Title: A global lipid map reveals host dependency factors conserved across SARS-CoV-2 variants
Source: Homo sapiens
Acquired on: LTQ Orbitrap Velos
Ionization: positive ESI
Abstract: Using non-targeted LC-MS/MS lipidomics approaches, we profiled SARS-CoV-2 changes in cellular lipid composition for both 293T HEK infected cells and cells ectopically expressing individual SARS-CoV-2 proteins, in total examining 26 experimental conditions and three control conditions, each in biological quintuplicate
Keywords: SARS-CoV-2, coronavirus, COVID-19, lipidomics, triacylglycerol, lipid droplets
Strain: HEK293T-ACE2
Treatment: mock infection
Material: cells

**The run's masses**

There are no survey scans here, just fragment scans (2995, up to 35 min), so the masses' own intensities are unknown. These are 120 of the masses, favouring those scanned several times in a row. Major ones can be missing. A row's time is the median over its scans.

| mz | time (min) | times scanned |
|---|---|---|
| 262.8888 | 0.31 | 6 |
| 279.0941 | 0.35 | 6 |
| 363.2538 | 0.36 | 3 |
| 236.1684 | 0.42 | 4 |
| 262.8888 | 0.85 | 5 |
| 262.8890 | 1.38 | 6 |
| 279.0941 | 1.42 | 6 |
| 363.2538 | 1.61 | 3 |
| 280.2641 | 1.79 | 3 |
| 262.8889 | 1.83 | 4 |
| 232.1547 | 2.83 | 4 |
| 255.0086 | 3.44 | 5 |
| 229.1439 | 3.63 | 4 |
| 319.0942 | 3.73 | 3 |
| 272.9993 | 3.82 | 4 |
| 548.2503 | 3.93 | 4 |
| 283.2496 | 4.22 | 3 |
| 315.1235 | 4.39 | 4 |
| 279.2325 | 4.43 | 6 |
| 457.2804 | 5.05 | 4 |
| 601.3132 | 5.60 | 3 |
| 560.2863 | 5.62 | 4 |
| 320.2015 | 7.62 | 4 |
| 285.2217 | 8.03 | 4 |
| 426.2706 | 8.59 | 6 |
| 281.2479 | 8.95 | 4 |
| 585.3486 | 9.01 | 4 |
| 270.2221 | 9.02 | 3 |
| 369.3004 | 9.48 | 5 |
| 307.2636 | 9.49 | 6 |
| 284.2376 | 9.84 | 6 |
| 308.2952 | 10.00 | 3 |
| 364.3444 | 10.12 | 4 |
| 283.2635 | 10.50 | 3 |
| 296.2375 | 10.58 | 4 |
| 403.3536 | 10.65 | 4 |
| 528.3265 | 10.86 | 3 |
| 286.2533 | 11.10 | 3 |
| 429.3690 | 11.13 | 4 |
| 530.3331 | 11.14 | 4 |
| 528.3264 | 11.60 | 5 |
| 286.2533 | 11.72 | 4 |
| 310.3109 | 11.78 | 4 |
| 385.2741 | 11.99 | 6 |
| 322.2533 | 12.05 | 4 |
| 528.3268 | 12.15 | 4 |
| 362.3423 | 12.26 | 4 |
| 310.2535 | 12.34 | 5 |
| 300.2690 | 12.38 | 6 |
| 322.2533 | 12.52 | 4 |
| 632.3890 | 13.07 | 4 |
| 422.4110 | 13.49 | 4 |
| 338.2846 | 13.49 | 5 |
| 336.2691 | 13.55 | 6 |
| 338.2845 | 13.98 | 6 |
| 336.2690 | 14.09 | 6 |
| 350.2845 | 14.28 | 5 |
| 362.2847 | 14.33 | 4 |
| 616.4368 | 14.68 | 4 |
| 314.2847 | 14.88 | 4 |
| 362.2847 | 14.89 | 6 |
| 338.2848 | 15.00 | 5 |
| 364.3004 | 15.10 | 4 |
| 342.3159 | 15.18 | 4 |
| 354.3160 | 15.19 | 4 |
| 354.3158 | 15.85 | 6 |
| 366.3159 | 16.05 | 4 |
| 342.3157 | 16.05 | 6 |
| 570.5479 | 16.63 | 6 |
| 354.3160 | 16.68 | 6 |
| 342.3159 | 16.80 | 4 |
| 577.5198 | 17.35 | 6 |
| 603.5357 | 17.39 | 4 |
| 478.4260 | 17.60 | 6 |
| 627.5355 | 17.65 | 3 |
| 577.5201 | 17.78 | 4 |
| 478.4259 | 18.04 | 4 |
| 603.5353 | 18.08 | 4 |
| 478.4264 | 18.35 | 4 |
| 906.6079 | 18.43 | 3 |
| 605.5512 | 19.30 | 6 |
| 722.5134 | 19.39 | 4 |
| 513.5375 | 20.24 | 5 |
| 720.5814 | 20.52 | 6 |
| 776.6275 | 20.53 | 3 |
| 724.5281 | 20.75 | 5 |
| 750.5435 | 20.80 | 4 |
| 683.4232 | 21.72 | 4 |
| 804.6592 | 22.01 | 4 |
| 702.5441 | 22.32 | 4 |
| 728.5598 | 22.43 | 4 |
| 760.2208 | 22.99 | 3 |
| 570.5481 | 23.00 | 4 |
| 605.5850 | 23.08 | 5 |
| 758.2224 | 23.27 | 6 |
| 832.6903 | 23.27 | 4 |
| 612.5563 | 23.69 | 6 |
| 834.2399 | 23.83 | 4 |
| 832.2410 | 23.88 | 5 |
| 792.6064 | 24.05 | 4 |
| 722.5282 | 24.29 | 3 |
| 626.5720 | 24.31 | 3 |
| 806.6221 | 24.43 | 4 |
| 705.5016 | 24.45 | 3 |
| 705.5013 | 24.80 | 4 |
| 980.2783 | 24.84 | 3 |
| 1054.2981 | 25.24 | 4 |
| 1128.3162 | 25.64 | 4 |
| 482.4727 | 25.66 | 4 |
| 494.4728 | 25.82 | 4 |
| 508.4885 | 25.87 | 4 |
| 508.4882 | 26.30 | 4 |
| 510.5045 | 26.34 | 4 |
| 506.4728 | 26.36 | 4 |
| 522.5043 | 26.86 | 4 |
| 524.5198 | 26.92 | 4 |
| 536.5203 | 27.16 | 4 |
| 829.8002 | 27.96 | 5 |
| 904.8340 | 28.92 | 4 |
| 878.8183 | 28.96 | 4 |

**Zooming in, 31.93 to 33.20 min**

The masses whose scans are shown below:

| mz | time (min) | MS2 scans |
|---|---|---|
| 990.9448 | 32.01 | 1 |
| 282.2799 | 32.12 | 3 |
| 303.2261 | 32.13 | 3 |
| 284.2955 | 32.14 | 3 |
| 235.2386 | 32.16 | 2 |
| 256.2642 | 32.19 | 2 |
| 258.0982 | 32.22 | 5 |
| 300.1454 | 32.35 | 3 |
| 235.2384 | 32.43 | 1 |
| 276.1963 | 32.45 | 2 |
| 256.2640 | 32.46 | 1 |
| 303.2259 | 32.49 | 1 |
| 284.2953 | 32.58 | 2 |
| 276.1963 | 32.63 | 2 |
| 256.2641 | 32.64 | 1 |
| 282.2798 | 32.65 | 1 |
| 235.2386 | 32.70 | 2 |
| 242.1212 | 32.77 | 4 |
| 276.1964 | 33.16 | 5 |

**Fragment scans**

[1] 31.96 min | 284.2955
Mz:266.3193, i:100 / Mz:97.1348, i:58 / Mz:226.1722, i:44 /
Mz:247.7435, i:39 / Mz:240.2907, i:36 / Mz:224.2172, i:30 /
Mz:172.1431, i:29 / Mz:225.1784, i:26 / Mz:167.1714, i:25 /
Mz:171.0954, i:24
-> Tentative composition C18H38NO+. Much of the strong signal is not assigned to this ion.

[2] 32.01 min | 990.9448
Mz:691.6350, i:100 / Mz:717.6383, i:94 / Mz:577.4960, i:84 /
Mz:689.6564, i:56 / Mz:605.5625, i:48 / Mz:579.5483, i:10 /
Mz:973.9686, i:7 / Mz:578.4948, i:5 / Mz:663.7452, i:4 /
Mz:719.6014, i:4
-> Tentative composition C63H124NO6+. Much of the strong signal is not assigned to this ion.

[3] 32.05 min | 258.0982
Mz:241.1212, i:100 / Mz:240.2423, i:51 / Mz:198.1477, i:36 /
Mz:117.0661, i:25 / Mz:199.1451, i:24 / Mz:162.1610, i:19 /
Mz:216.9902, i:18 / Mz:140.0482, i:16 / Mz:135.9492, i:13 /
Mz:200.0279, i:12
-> Low-mass fragments fit 117.0661 C4H9N2O2+.

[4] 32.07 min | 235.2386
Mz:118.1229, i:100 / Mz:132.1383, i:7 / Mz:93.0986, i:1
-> Tentative composition C12H31N2O2+.
Peak assignments: 118.1229 = C6H16NO+ (loss of C6H15NO) | 132.1383 = C7H18NO+ (loss of C5H13NO)

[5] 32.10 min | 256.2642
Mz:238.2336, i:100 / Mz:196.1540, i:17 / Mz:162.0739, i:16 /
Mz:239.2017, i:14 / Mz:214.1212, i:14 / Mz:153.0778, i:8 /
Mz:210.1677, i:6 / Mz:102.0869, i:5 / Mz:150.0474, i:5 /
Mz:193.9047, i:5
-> Tentative composition C16H34NO+. A better scan would help confirm this. Much of the strong signal is not assigned to this ion.

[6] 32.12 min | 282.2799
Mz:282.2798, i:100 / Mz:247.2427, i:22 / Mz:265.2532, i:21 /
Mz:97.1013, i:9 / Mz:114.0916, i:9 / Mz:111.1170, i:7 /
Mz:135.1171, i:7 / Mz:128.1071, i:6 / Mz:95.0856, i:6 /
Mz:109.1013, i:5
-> A weak lead: FA 18:1 amide, C18H35NO, [M+H]+.
Peak assignments: 95.0856 = C7H11+ (loss of C11H25NO) | 97.1013 = C7H13+ (loss of C11H23NO) | 109.1013 = C8H13+ (loss of C10H23NO) | 111.1170 = C8H15+ (loss of C10H21NO) | 114.0916 = C6H12NO+ (loss of C12H24) | 128.1071 = C7H14NO+ (loss of C11H22) | 135.1171 = C10H15+ | 247.2427 = C18H31+ (loss of H2O + NH3) | 265.2532 = C18H33O+ (loss of NH3) | 282.2798 = C18H36NO+ precursor

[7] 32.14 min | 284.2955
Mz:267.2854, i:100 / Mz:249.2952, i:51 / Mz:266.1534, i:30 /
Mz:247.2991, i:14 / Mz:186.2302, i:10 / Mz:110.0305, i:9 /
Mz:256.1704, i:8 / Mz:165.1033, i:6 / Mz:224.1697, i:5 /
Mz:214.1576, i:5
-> Tentative composition C18H38NO+. Much of the strong signal is not assigned to this ion.

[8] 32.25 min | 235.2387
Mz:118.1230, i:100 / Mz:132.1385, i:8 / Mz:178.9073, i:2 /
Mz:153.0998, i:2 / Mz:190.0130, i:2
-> Tentative composition C12H31N2O2+.
Peak assignments: 118.1230 = C6H16NO+ (loss of C6H15NO) | 132.1385 = C7H18NO+ (loss of C5H13NO)

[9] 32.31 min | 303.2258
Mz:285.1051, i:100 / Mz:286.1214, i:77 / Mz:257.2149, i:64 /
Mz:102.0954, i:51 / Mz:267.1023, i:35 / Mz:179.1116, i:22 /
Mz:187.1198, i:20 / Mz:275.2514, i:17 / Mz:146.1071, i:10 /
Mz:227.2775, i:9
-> Tentative composition C13H32N2NaO4+. This ion alone may not settle the call. Much of the strong signal is not assigned to this ion.

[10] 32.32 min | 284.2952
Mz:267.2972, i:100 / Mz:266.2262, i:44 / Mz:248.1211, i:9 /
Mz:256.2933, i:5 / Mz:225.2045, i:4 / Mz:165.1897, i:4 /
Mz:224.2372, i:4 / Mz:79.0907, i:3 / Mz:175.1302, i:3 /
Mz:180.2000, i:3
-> Tentative composition C18H38NO+. Much of the strong signal is not assigned to this ion.

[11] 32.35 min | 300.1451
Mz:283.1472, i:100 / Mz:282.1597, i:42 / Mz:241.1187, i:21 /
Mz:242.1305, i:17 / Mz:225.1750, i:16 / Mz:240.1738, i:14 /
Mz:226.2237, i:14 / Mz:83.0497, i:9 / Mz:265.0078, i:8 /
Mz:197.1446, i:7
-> Low-mass fragments fit 83.0497 C5H7O+.

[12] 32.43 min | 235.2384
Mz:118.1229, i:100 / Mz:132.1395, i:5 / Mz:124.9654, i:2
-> Tentative composition C12H31N2O2+.
Peak assignments: 118.1229 = C6H16NO+ (loss of C6H15NO) | 132.1395 = C7H18NO+ (loss of C5H13NO)

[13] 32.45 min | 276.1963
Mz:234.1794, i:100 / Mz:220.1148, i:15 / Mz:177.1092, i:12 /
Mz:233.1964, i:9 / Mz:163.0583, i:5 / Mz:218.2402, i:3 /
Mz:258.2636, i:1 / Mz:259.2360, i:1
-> The ion is C17H26NO2+. A better scan would help confirm this. Much of the strong signal is not assigned to this ion.

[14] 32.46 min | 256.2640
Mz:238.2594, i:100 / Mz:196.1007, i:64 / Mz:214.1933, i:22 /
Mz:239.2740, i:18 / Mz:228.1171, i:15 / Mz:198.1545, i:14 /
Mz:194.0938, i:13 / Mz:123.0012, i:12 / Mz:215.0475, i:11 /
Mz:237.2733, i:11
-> Tentative composition C16H34NO+. A better scan would help confirm this. Much of the strong signal is not assigned to this ion.

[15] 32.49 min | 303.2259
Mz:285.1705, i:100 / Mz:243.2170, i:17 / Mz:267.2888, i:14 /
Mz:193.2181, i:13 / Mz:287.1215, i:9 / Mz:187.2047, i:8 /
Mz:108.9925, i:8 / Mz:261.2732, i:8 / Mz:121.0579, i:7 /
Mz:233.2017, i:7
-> Tentative composition C13H32N2NaO4+. This ion alone may not settle the call. Much of the strong signal is not assigned to this ion.

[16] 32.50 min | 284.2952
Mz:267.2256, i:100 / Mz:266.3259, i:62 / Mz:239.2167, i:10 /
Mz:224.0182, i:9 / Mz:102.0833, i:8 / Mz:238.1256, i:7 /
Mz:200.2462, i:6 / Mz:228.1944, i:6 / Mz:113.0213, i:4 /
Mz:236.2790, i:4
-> Tentative composition C18H38NO+. Much of the strong signal is not assigned to this ion.

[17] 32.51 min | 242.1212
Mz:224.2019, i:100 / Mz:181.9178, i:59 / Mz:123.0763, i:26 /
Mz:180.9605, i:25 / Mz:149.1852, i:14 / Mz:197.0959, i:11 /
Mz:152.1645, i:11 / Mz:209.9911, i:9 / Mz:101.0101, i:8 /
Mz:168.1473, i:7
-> Tentative composition C12H20NO2S+. A better scan would help confirm this. Much of the strong signal is not assigned to this ion.

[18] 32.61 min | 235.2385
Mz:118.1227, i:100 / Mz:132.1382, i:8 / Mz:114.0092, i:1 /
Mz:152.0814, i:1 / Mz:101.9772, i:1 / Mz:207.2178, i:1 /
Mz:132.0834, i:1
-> Tentative composition C12H31N2O2+.
Peak assignments: 118.1227 = C6H16NO+ (loss of C6H15NO) | 132.1382 = C7H18NO+ (loss of C5H13NO)

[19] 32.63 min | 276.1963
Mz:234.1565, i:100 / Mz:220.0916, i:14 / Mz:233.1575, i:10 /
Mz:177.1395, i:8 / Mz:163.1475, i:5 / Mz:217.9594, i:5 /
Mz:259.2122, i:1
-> The ion is C17H26NO2+. A better scan would help confirm this. Much of the strong signal is not assigned to this ion.

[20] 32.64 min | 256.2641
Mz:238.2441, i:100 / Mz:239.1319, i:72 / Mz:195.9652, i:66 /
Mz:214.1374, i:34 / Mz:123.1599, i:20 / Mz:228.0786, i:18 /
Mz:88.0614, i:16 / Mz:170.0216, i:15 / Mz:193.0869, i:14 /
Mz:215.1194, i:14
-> Tentative composition C16H34NO+. A better scan would help confirm this. Much of the strong signal is not assigned to this ion.

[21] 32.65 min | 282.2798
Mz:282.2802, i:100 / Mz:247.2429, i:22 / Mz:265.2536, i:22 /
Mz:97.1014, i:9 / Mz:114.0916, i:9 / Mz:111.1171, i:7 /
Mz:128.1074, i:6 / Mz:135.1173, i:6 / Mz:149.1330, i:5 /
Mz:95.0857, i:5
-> A weak lead: FA 18:1 amide, C18H35NO, [M+H]+.
Peak assignments: 95.0857 = C7H11+ (loss of C11H25NO) | 97.1014 = C7H13+ (loss of C11H23NO) | 111.1171 = C8H15+ (loss of C10H21NO) | 114.0916 = C6H12NO+ (loss of C12H24) | 128.1074 = C7H14NO+ (loss of C11H22) | 135.1173 = C10H15+ | 149.1330 = C11H17+ | 247.2429 = C18H31+ (loss of H2O + NH3) | 265.2536 = C18H33O+ (loss of NH3) | 282.2802 = C18H36NO+ precursor

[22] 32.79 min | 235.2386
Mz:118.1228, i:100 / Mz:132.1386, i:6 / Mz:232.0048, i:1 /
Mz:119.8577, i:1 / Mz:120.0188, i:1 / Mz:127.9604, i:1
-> Tentative composition C12H31N2O2+.
Peak assignments: 118.1228 = C6H16NO+ (loss of C6H15NO) | 132.1386 = C7H18NO+ (loss of C5H13NO)

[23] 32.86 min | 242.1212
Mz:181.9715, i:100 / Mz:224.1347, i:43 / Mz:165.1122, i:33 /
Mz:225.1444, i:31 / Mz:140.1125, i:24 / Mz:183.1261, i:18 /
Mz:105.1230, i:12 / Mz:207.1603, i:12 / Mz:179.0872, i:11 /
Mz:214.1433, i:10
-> Tentative composition C12H20NO2S+. A better scan would help confirm this. Much of the strong signal is not assigned to this ion.

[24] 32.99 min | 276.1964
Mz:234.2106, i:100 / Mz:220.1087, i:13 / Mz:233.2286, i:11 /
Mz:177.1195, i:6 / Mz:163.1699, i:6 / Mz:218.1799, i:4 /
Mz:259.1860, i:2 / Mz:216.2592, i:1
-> Tentative composition C17H26NO2+. Much of the strong signal is not assigned to this ion.

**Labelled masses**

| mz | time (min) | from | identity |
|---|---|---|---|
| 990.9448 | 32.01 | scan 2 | tentatively C63H124NO6+ (the spectrum may be mixed) |
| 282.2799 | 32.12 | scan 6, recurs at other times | tentatively FA 18:1 amide, C18H35NO [M+H]+, usually a lab contaminant (perhaps background, or a peak's tail) |
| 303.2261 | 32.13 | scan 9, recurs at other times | tentatively C13H32N2NaO4+ (the spectrum may be mixed) (perhaps background, or a peak's tail) |
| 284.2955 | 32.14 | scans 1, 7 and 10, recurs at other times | tentatively C18H38NO+ (the spectrum may be mixed) (perhaps background, or a peak's tail) |
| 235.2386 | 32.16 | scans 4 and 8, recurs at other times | tentatively C12H31N2O2+ (perhaps background, or a peak's tail) |
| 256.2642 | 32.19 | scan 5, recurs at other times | tentatively C16H34NO+ (the spectrum may be mixed) (perhaps background, or a peak's tail) |
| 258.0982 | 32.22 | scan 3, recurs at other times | not assigned (perhaps background, or a peak's tail) |
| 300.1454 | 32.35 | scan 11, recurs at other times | not assigned (perhaps background, or a peak's tail) |
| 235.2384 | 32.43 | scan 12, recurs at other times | tentatively C12H31N2O2+ (perhaps background, or a peak's tail) |
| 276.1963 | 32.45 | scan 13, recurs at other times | probably C17H26NO2+ (the spectrum may be mixed) (perhaps background, or a peak's tail) |
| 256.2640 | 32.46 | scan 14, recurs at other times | tentatively C16H34NO+ (the spectrum may be mixed) (perhaps background, or a peak's tail) |
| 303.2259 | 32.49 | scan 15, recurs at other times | tentatively C13H32N2NaO4+ (the spectrum may be mixed) (perhaps background, or a peak's tail) |
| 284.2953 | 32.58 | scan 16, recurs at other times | tentatively C18H38NO+ (the spectrum may be mixed) (perhaps background, or a peak's tail) |
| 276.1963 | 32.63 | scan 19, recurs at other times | probably C17H26NO2+ (the spectrum may be mixed) (perhaps background, or a peak's tail) |
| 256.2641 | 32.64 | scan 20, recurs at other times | tentatively C16H34NO+ (the spectrum may be mixed) (perhaps background, or a peak's tail) |
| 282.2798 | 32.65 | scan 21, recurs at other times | tentatively FA 18:1 amide, C18H35NO [M+H]+, usually a lab contaminant (perhaps background, or a peak's tail) |
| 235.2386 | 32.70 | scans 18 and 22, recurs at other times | tentatively C12H31N2O2+ (perhaps background, or a peak's tail) |
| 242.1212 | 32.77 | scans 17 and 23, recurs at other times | tentatively C12H20NO2S+ (the spectrum may be mixed) (perhaps background, or a peak's tail) |
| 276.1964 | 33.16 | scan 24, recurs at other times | tentatively C17H26NO2+ (the spectrum may be mixed) (perhaps background, or a peak's tail) |